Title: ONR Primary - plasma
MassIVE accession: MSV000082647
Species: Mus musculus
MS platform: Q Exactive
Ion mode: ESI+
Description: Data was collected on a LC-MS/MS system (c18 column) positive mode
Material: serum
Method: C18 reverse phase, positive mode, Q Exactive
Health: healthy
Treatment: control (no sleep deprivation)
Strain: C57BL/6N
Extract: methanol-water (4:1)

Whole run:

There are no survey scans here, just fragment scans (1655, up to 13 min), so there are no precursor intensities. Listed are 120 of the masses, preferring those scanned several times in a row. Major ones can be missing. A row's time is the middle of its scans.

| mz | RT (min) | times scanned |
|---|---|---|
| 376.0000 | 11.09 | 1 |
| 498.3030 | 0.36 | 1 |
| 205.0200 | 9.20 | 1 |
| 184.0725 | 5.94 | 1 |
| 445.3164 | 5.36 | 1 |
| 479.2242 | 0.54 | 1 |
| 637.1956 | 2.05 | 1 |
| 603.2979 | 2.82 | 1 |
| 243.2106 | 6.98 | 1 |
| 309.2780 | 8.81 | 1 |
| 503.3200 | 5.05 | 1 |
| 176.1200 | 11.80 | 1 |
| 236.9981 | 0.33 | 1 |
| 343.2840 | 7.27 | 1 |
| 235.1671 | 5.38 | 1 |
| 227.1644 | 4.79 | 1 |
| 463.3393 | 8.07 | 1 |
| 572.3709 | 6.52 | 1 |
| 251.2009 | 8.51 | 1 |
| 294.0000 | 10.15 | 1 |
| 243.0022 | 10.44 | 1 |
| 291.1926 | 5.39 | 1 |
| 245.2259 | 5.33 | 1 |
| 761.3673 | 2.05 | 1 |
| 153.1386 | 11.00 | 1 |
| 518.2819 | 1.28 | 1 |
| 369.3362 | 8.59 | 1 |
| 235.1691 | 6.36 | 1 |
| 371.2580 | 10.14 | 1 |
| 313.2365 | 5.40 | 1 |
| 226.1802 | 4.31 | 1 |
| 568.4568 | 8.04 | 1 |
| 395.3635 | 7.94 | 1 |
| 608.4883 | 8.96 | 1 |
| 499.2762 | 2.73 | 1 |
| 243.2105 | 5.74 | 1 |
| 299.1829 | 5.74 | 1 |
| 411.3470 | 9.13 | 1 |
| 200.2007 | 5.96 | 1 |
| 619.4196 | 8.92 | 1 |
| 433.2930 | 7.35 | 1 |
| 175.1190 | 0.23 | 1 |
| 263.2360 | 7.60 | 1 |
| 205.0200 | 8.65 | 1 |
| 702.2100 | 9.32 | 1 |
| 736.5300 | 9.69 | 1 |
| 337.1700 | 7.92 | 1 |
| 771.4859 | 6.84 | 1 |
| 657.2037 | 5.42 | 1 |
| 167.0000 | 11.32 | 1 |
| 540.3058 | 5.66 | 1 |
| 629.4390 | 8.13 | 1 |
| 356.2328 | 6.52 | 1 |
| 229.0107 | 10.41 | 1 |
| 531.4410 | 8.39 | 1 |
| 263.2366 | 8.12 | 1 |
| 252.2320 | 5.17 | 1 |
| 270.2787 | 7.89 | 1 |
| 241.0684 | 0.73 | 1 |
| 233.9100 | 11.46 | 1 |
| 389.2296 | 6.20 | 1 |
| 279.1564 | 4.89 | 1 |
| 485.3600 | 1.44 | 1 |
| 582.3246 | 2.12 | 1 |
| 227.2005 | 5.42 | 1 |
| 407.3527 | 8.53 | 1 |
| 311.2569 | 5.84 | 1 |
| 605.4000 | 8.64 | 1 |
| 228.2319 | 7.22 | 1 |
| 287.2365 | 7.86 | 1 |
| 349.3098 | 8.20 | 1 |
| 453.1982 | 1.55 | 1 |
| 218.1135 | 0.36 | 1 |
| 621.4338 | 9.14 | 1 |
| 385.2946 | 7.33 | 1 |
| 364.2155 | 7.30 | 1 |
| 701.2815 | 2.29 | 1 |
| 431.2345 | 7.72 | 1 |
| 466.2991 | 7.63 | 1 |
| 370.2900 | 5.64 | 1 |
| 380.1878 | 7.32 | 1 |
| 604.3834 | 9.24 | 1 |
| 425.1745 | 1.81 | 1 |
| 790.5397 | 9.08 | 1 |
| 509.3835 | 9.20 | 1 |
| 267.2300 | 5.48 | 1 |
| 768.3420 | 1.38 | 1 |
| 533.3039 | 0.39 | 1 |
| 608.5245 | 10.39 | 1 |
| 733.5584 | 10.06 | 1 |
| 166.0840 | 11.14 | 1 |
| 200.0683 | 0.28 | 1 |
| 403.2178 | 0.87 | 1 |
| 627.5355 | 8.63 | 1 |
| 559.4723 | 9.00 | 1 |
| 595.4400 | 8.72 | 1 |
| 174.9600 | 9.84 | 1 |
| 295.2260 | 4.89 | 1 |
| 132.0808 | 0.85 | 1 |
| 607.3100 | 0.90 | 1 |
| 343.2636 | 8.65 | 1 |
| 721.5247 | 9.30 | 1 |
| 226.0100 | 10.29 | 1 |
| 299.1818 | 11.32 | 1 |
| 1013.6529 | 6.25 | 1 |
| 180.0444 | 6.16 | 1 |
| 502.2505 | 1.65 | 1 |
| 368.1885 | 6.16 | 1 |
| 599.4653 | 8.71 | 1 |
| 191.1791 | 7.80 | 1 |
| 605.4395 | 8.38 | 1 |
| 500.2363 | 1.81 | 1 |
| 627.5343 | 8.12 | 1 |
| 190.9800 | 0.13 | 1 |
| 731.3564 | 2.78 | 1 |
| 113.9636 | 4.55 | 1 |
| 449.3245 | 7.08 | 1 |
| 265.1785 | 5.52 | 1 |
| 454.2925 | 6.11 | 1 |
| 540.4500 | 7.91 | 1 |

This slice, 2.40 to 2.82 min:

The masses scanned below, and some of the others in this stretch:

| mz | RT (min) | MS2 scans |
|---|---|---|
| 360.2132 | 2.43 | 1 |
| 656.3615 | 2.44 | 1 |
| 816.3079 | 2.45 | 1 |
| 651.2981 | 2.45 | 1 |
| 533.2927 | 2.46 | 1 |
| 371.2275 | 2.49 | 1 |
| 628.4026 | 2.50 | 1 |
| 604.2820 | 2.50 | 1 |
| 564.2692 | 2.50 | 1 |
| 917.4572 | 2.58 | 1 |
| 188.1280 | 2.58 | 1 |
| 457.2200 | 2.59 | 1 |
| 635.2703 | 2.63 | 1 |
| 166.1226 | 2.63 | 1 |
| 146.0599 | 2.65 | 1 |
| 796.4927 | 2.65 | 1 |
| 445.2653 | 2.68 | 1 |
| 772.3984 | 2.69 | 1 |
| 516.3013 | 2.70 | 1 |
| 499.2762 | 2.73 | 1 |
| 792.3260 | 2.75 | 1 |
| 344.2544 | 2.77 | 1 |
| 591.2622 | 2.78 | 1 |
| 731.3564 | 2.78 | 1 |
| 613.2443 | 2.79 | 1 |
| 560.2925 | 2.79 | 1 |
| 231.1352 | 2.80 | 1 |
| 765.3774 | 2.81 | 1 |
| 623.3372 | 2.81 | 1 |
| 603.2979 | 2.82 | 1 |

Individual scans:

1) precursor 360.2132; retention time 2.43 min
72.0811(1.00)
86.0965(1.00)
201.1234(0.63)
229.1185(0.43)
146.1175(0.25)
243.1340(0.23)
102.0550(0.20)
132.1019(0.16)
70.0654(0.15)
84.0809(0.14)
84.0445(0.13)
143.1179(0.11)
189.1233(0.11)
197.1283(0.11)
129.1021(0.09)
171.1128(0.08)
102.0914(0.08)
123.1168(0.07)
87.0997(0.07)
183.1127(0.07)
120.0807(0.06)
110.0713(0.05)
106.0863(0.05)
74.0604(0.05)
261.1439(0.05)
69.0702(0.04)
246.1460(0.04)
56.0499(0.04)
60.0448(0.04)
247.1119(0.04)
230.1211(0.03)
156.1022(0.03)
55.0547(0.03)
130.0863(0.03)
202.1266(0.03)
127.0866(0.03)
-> Ion C16H30N3O6+, likely [M+H]+ of C16H29N3O6; structure open.
Structure candidates for C16H29N3O6 [M+H]+, most likely first:
- Val-Glu-Ile, CCC(C)C(NC(=O)C(CCC(=O)O)NC(=O)C(N)C(C)C)C(=O)O 0.07
- Glu-Val-Ile, CCC(C)C(NC(=O)C(NC(=O)C(N)CCC(=O)O)C(C)C)C(=O)O 0.03
- none of these 0.90
Peak formulas, by exact mass:
- m/z 69.0702 C5H9+
- m/z 70.0654 C4H8N+
- m/z 72.0811 C4H10N+
- m/z 74.0604 C3H8NO+
- m/z 84.0445 C4H6NO+
- m/z 84.0809 C5H10N+
- m/z 86.0965 C5H12N+
- m/z 102.0550 C4H8NO2+
- m/z 102.0914 C5H12NO+
- m/z 106.0863 C4H12NO2+
- m/z 110.0713 C5H8N3+
- m/z 120.0807 C8H10N+
- m/z 123.1168 C9H15+
- m/z 129.1021 C6H13N2O+
- m/z 132.1019 C6H14NO2+
- m/z 143.1179 C7H15N2O+
- m/z 146.1175 C7H16NO2+
- m/z 171.1128 C8H15N2O2+
- m/z 183.1127 C9H15N2O2+
- m/z 189.1233 C8H17N2O3+
- m/z 197.1283 C10H17N2O2+
- m/z 201.1234 C9H17N2O3+
- m/z 229.1185 C10H17N2O4+
- m/z 243.1340 C11H19N2O4+
- m/z 261.1439 C11H21N2O5+ (C5H9NO lost)

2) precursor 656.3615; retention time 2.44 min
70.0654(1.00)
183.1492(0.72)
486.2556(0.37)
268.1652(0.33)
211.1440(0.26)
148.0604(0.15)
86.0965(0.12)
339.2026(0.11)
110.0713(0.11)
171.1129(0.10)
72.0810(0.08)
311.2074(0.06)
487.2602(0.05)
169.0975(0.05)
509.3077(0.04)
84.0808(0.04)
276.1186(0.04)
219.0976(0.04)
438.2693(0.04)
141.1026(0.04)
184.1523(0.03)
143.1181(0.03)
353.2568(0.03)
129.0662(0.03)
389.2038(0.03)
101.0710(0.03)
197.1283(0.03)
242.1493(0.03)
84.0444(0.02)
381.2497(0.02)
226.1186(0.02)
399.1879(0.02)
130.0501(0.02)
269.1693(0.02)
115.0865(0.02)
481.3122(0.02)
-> Best ion formula, uncertain: C29H50N7O10+.
Peak formulas, by exact mass:
- m/z 70.0654 C4H8N+
- m/z 72.0810 C4H10N+
- m/z 84.0808 C5H10N+
- m/z 86.0965 C5H12N+
- m/z 110.0713 C5H8N3+
- m/z 148.0604 C5H10NO4+
- m/z 169.0975 C8H13N2O2+
- m/z 171.1129 C8H15N2O2+
- m/z 183.1492 C10H19N2O+
- m/z 211.1440 C11H19N2O2+
- m/z 219.0976 C8H15N2O5+
- m/z 268.1652 C13H22N3O3+
- m/z 276.1186 C10H18N3O6+
- m/z 486.2556 C21H36N5O8+

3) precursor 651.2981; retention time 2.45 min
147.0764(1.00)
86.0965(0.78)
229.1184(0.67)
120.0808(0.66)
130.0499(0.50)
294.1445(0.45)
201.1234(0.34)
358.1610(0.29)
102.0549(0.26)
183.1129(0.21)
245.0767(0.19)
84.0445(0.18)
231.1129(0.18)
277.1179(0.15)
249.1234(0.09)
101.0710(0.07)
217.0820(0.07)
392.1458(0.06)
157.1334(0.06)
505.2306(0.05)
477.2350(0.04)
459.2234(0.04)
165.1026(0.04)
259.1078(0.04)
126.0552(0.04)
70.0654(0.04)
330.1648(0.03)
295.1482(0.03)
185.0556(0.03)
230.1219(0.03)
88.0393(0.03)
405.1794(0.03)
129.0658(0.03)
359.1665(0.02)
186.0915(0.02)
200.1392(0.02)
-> Ion C29H43N6O11+, likely [M+H]+ of C29H42N6O11; structure open.
Structure candidates for C29H42N6O11 [M+H]+, most likely first:
- CC(C)CC(NC(=O)C(CC(=O)O)NC(=O)C(CCC(=O)O)NC(=O)CN)C(=O)NC(C)C(=O)NC(Cc1ccccc1)C(=O)O 0.08
- CCC(C)C(NC(=O)C(N)CC(=O)O)C(=O)NC(CCC(=O)O)C(=O)NC(Cc1ccccc1)C(=O)NC(CCC(N)=O)C(=O)O (in silico) 0.04
- CC(C)CC(NC(=O)C(N)CC(=O)O)C(=O)NC(CCC(=O)O)C(=O)NC(Cc1ccccc1)C(=O)NC(CCC(N)=O)C(=O)O (in silico) 0.04
- none of these 0.84
Peak formulas, by exact mass:
- m/z 84.0445 C4H6NO+
- m/z 86.0965 C5H12N+
- m/z 101.0710 C4H9N2O+
- m/z 102.0549 C4H8NO2+
- m/z 120.0808 C8H10N+
- m/z 130.0499 C5H8NO3+
- m/z 147.0764 C5H11N2O3+
- m/z 157.1334 C8H17N2O+
- m/z 183.1129 C9H15N2O2+
- m/z 201.1234 C9H17N2O3+
- m/z 217.0820 C8H13N2O5+
- m/z 229.1184 C10H17N2O4+
- m/z 231.1129 C13H15N2O2+
- m/z 245.0767 C9H13N2O6+
- m/z 249.1234 C13H17N2O3+
- m/z 277.1179 C14H17N2O4+
- m/z 294.1445 C14H20N3O4+
- m/z 358.1610 C15H24N3O7+
- m/z 392.1458 C18H22N3O7+
- m/z 505.2306 C24H33N4O8+

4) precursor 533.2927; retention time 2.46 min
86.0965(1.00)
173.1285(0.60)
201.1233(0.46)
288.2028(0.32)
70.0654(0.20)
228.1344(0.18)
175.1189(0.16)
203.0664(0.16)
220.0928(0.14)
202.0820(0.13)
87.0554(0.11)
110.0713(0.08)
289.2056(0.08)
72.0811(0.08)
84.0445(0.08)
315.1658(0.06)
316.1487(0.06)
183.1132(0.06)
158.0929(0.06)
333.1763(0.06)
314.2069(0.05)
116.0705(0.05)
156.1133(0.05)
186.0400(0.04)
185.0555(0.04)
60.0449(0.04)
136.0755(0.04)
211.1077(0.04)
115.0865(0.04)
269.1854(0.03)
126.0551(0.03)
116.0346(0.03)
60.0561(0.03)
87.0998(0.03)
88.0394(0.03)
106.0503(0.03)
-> Best ion formula, uncertain: C22H41N6O9+.
Peak formulas, by exact mass:
- m/z 60.0449 C2H6NO+
- m/z 70.0654 C4H8N+
- m/z 72.0811 C4H10N+
- m/z 84.0445 C4H6NO+
- m/z 86.0965 C5H12N+
- m/z 87.0554 C3H7N2O+
- m/z 110.0713 C5H8N3+
- m/z 116.0705 C5H10NO2+
- m/z 156.1133 C7H14N3O+
- m/z 158.0929 C6H12N3O2+
- m/z 173.1285 C8H17N2O2+
- m/z 175.1189 C6H15N4O2+
- m/z 183.1132 C9H15N2O2+
- m/z 185.0555 C7H9N2O4+
- m/z 186.0400 C7H8NO5+
- m/z 201.1233 C9H17N2O3+
- m/z 202.0820 C7H12N3O4+
- m/z 203.0664 C7H11N2O5+
- m/z 220.0928 C7H14N3O5+
- m/z 228.1344 C10H18N3O3+
- m/z 288.2028 C12H26N5O3+
- m/z 314.2069 C15H28N3O4+
- m/z 333.1763 C13H25N4O6+

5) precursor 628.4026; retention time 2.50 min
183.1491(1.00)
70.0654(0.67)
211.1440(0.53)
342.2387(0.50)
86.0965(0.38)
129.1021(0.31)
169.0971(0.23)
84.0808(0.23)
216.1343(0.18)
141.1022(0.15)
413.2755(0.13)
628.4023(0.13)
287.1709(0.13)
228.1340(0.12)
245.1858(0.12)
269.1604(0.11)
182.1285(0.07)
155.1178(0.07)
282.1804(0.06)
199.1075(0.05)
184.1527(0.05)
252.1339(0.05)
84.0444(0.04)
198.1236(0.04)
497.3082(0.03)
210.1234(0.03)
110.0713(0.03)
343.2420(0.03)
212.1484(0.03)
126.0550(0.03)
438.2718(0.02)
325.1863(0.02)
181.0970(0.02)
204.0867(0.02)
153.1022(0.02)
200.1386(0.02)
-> Best ion formula, uncertain: C29H54N7O8+.
Peak formulas, by exact mass:
- m/z 70.0654 C4H8N+
- m/z 84.0808 C5H10N+
- m/z 86.0965 C5H12N+
- m/z 129.1021 C6H13N2O+
- m/z 141.1022 C7H13N2O+
- m/z 155.1178 C8H15N2O+
- m/z 169.0971 C8H13N2O2+
- m/z 182.1285 C9H16N3O+
- m/z 183.1491 C10H19N2O+
- m/z 199.1075 C9H15N2O3+
- m/z 211.1440 C11H19N2O2+
- m/z 216.1343 C9H18N3O3+
- m/z 228.1340 C10H18N3O3+
- m/z 245.1858 C12H25N2O3+
- m/z 252.1339 C12H18N3O3+
- m/z 282.1804 C14H24N3O3+
- m/z 287.1709 C12H23N4O4+
- m/z 413.2755 C20H37N4O5+
- m/z 628.4023 precursor

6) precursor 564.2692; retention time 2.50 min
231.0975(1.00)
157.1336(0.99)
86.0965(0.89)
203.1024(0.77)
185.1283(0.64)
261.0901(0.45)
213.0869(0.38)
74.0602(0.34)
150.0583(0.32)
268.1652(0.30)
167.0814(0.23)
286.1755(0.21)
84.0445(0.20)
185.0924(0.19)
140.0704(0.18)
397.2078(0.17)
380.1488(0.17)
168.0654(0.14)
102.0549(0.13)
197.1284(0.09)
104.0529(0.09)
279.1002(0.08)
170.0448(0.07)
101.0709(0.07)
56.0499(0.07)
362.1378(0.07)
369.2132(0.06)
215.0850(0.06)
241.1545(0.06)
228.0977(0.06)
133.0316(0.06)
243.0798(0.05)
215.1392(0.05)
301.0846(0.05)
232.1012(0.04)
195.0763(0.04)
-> Ion C23H42N5O9S+, likely [M+H]+ of C23H41N5O9S; structure open. Class: Carboxylic acids and derivatives.
Peak formulas, by exact mass:
- m/z 56.0499 C3H6N+
- m/z 74.0602 C3H8NO+
- m/z 84.0445 C4H6NO+
- m/z 86.0965 C5H12N+
- m/z 101.0709 C4H9N2O+
- m/z 102.0549 C4H8NO2+
- m/z 104.0529 C4H10NS+
- m/z 133.0316 C5H9O2S+
- m/z 140.0704 C7H10NO2+
- m/z 150.0583 C5H12NO2S+
- m/z 157.1336 C8H17N2O+
- m/z 167.0814 C8H11N2O2+
- m/z 168.0654 C8H10NO3+
- m/z 170.0448 C7H8NO4+
- m/z 185.0924 C8H13N2O3+
- m/z 185.1283 C9H17N2O2+
- m/z 195.0763 C9H11N2O3+
- m/z 197.1284 C10H17N2O2+
- m/z 203.1024 C8H15N2O4+
- m/z 213.0869 C9H13N2O4+
- m/z 215.1392 C10H19N2O3+
- m/z 228.0977 C9H14N3O4+
- m/z 231.0975 C9H15N2O5+
- m/z 241.1545 C12H21N2O3+
- m/z 268.1652 C13H22N3O3+
- m/z 286.1755 C13H24N3O4+
- m/z 362.1378 C14H24N3O6S+
- m/z 380.1488 C14H26N3O7S+
- m/z 397.2078 C18H29N4O6+

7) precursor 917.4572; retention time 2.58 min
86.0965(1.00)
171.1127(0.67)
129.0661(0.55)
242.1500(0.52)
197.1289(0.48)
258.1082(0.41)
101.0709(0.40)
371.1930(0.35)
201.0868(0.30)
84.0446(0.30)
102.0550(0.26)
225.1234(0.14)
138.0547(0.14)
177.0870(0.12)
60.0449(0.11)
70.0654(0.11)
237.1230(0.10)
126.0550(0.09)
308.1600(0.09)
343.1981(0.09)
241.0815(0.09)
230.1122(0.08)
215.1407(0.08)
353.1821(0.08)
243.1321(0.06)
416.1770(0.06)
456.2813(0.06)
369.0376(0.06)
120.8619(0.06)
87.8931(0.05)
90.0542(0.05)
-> By mass alone: 171.1127 C8H15N2O2+, 129.0661 C5H9N2O2+, 126.0550 C6H8NO2+, 102.0550 C4H8NO2+, 101.0709 C4H9N2O+, 86.0965 C5H12N+, 84.0446 C4H6NO+, 70.0654 C4H8N+, 60.0449 C2H6NO+. Commonly read as 86.0965 (leucine or isoleucine immonium), 84.0446 (glutamate or glutamine fragment), though other structures fit. No confident formula. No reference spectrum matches.

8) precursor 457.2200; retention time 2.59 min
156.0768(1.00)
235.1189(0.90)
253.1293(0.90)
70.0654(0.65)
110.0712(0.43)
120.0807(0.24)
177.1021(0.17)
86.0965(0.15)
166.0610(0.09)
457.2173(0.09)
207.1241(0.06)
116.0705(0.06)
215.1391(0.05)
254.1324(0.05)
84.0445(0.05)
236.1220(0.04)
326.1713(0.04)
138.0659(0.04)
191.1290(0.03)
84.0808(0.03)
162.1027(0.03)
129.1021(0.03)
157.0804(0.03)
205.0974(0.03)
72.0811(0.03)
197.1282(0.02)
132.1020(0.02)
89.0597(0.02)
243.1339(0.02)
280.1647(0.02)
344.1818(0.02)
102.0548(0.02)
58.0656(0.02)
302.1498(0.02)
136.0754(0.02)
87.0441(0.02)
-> Ion C22H29N6O5+, likely [M+H]+ of C22H28N6O5; structure open.
Structure candidates for C22H28N6O5 [M+H]+, most likely first:
- NCC(=O)NC(Cc1ccccc1)C(=O)N1CCCC1C(=O)NC(Cc1cnc[nH]1)C(=O)O (in silico) 0.09
- NC(Cc1ccccc1)C(=O)NCC(=O)N1CCCC1C(=O)NC(Cc1cnc[nH]1)C(=O)O (in silico) 0.06
- none of these 0.85
Peak formulas, by exact mass:
- m/z 70.0654 C4H8N+
- m/z 84.0445 C4H6NO+
- m/z 86.0965 C5H12N+
- m/z 110.0712 C5H8N3+
- m/z 116.0705 C5H10NO2+
- m/z 120.0807 C8H10N+
- m/z 156.0768 C6H10N3O2+
- m/z 166.0610 C7H8N3O2+
- m/z 177.1021 C10H13N2O+
- m/z 207.1241 C10H15N4O+
- m/z 215.1391 C10H19N2O3+
- m/z 235.1189 C11H15N4O2+
- m/z 253.1293 C11H17N4O3+
- m/z 326.1713 C15H24N3O5+
- m/z 457.2173 precursor

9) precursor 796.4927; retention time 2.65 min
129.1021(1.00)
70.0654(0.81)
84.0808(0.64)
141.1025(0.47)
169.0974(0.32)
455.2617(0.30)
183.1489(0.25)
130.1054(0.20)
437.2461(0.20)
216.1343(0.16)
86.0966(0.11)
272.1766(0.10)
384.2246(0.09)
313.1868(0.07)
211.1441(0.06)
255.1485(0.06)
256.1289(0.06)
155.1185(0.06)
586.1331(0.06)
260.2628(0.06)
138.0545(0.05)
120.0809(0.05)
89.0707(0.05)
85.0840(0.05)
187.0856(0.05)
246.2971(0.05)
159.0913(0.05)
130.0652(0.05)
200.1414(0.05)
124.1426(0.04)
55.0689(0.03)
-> By mass alone: 169.0974 C8H13N2O2+, 155.1185 C8H15N2O+, 141.1025 C7H13N2O+, 129.1021 C6H13N2O+, 120.0809 C8H10N+, 89.0707 C3H9N2O+, 86.0966 C5H12N+, 84.0808 C5H10N+, 70.0654 C4H8N+. Commonly read as 84.0808 (lysine or pipecolate immonium), 70.0654 (proline immonium), though other structures fit. No confident formula. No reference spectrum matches.

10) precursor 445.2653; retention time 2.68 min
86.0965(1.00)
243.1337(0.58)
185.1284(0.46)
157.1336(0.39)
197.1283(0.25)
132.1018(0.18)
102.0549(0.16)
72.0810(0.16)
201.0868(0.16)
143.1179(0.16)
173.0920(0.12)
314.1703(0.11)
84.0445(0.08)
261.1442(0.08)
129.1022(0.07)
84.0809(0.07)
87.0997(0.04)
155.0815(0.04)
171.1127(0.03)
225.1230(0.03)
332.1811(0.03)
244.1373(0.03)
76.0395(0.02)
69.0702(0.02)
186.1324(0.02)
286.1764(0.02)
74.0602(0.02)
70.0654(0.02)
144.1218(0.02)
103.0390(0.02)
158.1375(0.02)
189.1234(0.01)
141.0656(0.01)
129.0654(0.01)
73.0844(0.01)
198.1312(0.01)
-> Ion C20H37N4O7+, likely [M+H]+ of C20H36N4O7; structure open. Class: Polypeptides.
Peak formulas, by exact mass:
- m/z 72.0810 C4H10N+
- m/z 84.0445 C4H6NO+
- m/z 84.0809 C5H10N+
- m/z 86.0965 C5H12N+
- m/z 102.0549 C4H8NO2+
- m/z 129.1022 C6H13N2O+
- m/z 132.1018 C6H14NO2+
- m/z 143.1179 C7H15N2O+
- m/z 157.1336 C8H17N2O+
- m/z 173.0920 C7H13N2O3+
- m/z 185.1284 C9H17N2O2+
- m/z 197.1283 C10H17N2O2+
- m/z 201.0868 C8H13N2O4+
- m/z 243.1337 C11H19N2O4+
- m/z 261.1442 C11H21N2O5+
- m/z 314.1703 C14H24N3O5+

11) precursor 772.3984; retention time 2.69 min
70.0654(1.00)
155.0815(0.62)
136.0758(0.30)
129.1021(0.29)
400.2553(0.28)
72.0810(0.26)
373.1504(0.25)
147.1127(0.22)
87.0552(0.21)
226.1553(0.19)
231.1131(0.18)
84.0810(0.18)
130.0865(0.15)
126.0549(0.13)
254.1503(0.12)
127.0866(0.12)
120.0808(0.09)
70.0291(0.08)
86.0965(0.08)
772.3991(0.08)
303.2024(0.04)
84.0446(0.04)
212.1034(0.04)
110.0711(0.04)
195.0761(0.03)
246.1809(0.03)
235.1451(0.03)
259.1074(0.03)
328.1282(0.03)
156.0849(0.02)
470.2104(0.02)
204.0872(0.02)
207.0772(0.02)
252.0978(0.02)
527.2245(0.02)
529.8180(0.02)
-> Best ion formula, uncertain: C36H54N9O10+.
Peak formulas, by exact mass:
- m/z 70.0291 C3H4NO+
- m/z 70.0654 C4H8N+
- m/z 72.0810 C4H10N+
- m/z 84.0446 C4H6NO+
- m/z 84.0810 C5H10N+
- m/z 86.0965 C5H12N+
- m/z 87.0552 C3H7N2O+
- m/z 120.0808 C8H10N+
- m/z 126.0549 C6H8NO2+
- m/z 127.0866 C6H11N2O+
- m/z 129.1021 C6H13N2O+
- m/z 130.0865 C6H12NO2+
- m/z 136.0758 C8H10NO+
- m/z 147.1127 C6H15N2O2+
- m/z 155.0815 C7H11N2O2+
- m/z 212.1034 C9H14N3O3+
- m/z 226.1553 C11H20N3O2+
- m/z 231.1131 C13H15N2O2+
- m/z 254.1503 C12H20N3O3+
- m/z 303.2024 C13H27N4O4+
- m/z 772.3991 precursor

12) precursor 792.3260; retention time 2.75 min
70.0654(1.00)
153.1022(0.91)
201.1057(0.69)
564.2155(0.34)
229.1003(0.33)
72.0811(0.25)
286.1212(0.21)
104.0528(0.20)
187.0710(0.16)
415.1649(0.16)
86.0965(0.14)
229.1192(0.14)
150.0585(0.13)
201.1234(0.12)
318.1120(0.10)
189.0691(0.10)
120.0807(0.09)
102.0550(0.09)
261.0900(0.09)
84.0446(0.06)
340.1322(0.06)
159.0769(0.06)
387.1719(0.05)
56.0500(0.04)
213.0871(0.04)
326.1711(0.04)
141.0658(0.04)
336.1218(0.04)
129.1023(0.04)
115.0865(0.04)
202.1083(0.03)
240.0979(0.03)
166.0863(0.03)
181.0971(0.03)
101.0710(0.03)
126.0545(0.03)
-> By mass alone: 159.0769 C6H11N2O3+, 153.1022 C8H13N2O+, 120.0807 C8H10N+, 102.0550 C4H8NO2+, 86.0965 C5H12N+, 84.0446 C4H6NO+, 72.0811 C4H10N+, 70.0654 C4H8N+. Commonly read as 70.0654 (proline immonium), though other structures fit. No confident formula. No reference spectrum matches.

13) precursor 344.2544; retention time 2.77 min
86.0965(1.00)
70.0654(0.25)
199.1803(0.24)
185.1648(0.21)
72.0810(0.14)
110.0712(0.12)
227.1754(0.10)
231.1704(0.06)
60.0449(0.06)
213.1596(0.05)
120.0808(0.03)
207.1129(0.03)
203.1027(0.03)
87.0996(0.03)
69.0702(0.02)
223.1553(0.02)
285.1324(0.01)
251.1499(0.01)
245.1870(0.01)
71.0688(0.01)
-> [M+H]+ of C17H33N3O4; a weak lead is Leu-Ile-Val, CCC(C)C(NC(=O)C(N)CC(C)C)C(=O)NC(C(=O)O)C(C)C or something close to it.
Peak formulas, by exact mass:
- m/z 60.0449 C2H6NO+
- m/z 70.0654 C4H8N+
- m/z 72.0810 C4H10N+
- m/z 86.0965 C5H12N+
- m/z 110.0712 C5H8N3+
- m/z 185.1648 C10H21N2O+
- m/z 199.1803 C11H23N2O+
- m/z 213.1596 C11H21N2O2+
- m/z 227.1754 C12H23N2O2+
- m/z 231.1704 C11H23N2O3+

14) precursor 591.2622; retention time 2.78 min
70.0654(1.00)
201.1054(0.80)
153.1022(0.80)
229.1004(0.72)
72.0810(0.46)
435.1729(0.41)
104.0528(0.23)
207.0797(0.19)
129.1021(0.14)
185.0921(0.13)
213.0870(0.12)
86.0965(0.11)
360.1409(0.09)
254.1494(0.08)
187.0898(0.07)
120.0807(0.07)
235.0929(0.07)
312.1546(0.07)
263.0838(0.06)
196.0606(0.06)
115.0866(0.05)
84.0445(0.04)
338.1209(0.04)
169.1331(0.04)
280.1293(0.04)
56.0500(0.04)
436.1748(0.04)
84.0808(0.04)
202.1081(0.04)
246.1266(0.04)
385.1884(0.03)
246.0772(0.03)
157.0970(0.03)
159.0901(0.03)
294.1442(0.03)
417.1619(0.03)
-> Ion C24H43N6O7S2+, likely [M+H]+ of C24H42N6O7S2; structure open. Class: Polypeptides.
Structure candidates for C24H42N6O7S2 [M+H]+, most likely first:
- CSCCC(NC(=O)C(CCSC)NC(=O)C1CCCN1C(=O)C(NC(=O)CN)C(C)C)C(=O)NCC(=O)O (in silico) 0.18
- none of these 0.82
Peak formulas, by exact mass:
- m/z 70.0654 C4H8N+
- m/z 72.0810 C4H10N+
- m/z 84.0445 C4H6NO+
- m/z 86.0965 C5H12N+
- m/z 104.0528 C4H10NS+
- m/z 115.0866 C5H11N2O+
- m/z 120.0807 C8H10N+
- m/z 129.1021 C6H13N2O+
- m/z 153.1022 C8H13N2O+
- m/z 169.1331 C9H17N2O+
- m/z 185.0921 C8H13N2O3+
- m/z 187.0898 C8H15N2OS+
- m/z 196.0606 C9H10NO4+
- m/z 201.1054 C9H17N2OS+
- m/z 213.0870 C9H13N2O4+
- m/z 254.1494 C12H20N3O3+
- m/z 312.1546 C14H22N3O5+
- m/z 338.1209 C12H24N3O4S2+
- m/z 360.1409 C15H26N3O3S2+
- m/z 435.1729 C17H31N4O5S2+

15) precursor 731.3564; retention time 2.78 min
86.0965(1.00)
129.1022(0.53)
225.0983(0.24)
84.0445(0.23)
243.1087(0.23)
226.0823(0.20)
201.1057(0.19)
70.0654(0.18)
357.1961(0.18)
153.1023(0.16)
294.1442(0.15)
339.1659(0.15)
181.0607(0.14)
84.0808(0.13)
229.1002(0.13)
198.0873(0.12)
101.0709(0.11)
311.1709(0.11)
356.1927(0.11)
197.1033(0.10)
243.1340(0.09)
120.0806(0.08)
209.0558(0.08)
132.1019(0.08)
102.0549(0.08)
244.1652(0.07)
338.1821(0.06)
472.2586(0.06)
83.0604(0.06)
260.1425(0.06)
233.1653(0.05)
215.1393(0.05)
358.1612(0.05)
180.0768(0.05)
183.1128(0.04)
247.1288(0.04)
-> By mass alone: 153.1023 C8H13N2O+, 132.1019 C6H14NO2+, 129.1022 C6H13N2O+, 120.0806 C8H10N+, 102.0549 C4H8NO2+, 101.0709 C4H9N2O+, 86.0965 C5H12N+, 84.0808 C5H10N+, 84.0445 C4H6NO+, 83.0604 C4H7N2+, 70.0654 C4H8N+. Commonly read as 86.0965 (leucine or isoleucine immonium), 84.0445 (glutamate or glutamine fragment), 70.0654 (proline immonium), though other structures fit. No confident formula. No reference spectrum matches.

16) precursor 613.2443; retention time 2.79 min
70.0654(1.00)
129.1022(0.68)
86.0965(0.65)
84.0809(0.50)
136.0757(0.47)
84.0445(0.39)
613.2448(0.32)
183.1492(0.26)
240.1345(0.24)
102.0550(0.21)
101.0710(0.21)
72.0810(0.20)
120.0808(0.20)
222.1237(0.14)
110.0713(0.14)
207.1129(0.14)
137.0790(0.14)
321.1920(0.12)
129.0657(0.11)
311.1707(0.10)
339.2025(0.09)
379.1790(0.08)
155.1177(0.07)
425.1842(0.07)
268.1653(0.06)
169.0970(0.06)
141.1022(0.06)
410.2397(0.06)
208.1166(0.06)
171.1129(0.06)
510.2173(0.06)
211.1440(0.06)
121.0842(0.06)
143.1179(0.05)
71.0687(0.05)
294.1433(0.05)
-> Comes out with scan 14, and the two masses fit one molecule, C24H42N6O7S2, as [M+H]+ there and [M+Na]+ here. That would make the ion C24H42N6NaO7S2+.
Peak formulas, by exact mass:
- m/z 70.0654 C4H8N+
- m/z 72.0810 C4H10N+
- m/z 84.0445 C4H6NO+
- m/z 84.0809 C5H10N+
- m/z 86.0965 C5H12N+
- m/z 101.0710 C4H9N2O+
- m/z 102.0550 C4H8NO2+
- m/z 110.0713 C5H8N3+
- m/z 120.0808 C8H10N+
- m/z 129.0657 C5H9N2O2+
- m/z 129.1022 C6H13N2O+
- m/z 136.0757 C8H10NO+
- m/z 141.1022 C7H13N2O+
- m/z 143.1179 C7H15N2O+
- m/z 155.1177 C8H15N2O+
- m/z 169.0970 C8H13N2O2+
- m/z 171.1129 C8H15N2O2+
- m/z 183.1492 C10H19N2O+
- m/z 207.1129 C11H15N2O2+
- m/z 211.1440 C11H19N2O2+
- m/z 222.1237 C11H16N3O2+
- m/z 240.1345 C11H18N3O3+
- m/z 268.1653 C13H22N3O3+
- m/z 510.2173 C21H37N5NaO4S2+
- m/z 613.2448 precursor

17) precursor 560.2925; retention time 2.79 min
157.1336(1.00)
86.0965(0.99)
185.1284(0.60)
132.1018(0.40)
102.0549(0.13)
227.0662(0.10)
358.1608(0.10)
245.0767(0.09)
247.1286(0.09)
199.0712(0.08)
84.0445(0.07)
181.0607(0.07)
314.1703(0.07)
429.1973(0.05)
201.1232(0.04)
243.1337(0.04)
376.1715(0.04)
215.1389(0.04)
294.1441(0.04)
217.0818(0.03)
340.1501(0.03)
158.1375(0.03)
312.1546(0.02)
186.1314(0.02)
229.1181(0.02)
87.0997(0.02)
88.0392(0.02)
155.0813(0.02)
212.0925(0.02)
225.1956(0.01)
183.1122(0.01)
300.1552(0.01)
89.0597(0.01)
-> Ion C24H42N5O10+, likely [M+H]+ of C24H41N5O10; structure open.
Peak formulas, by exact mass:
- m/z 84.0445 C4H6NO+
- m/z 86.0965 C5H12N+
- m/z 102.0549 C4H8NO2+
- m/z 132.1018 C6H14NO2+
- m/z 157.1336 C8H17N2O+
- m/z 181.0607 C8H9N2O3+
- m/z 185.1284 C9H17N2O2+
- m/z 199.0712 C8H11N2O4+
- m/z 201.1232 C9H17N2O3+
- m/z 227.0662 C9H11N2O5+
- m/z 243.1337 C11H19N2O4+
- m/z 245.0767 C9H13N2O6+
- m/z 247.1286 C10H19N2O5+
- m/z 314.1703 C14H24N3O5+
- m/z 358.1608 C15H24N3O7+
- m/z 429.1973 C18H29N4O8+

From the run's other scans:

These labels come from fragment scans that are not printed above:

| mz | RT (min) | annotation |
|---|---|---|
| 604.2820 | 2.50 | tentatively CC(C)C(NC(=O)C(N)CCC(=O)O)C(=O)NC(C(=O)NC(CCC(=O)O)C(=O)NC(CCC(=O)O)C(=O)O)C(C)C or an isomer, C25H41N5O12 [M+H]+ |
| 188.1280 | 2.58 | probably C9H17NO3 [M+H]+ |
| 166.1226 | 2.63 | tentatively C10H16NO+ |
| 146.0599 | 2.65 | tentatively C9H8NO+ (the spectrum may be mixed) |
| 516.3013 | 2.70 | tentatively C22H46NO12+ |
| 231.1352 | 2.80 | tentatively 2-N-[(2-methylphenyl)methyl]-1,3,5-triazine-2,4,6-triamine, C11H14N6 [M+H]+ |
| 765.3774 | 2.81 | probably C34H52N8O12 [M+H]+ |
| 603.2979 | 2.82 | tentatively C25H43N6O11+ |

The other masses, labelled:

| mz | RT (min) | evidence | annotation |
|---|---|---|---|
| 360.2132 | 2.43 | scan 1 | probably C16H29N3O6 [M+H]+ |
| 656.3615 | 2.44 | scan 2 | tentatively C29H50N7O10+ |
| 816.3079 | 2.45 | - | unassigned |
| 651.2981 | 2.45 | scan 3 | probably C29H42N6O11 [M+H]+ |
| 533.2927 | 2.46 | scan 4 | tentatively C22H41N6O9+ |
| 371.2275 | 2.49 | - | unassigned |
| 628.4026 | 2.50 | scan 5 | tentatively C29H54N7O8+ |
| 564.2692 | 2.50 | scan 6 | probably C23H41N5O9S [M+H]+ |
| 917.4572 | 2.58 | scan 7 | unassigned |
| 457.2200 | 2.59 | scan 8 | probably C22H28N6O5 [M+H]+ |
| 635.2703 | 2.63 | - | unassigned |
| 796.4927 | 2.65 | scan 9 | unassigned |
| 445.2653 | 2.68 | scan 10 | probably C20H36N4O7 [M+H]+ |
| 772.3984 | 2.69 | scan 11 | tentatively C36H54N9O10+ |
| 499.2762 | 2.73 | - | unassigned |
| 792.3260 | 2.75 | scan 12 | unassigned |
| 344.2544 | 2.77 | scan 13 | tentatively Leu-Ile-Val or an isomer, C17H33N3O4 [M+H]+ |
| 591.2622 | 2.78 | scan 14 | probably C24H42N6O7S2 [M+H]+ |
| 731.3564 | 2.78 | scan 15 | unassigned |
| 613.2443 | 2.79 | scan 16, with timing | probably [M+Na]+ of the molecule that gives 591.2622 (C24H42N6O7S2) |
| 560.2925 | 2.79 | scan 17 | probably C24H41N5O10 [M+H]+ |
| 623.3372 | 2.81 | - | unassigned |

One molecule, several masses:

- At 2.78 min, 2 masses probably come from one molecule, C24H42N6O7S2: 591.2622 [M+H]+ and 613.2443 [M+Na]+.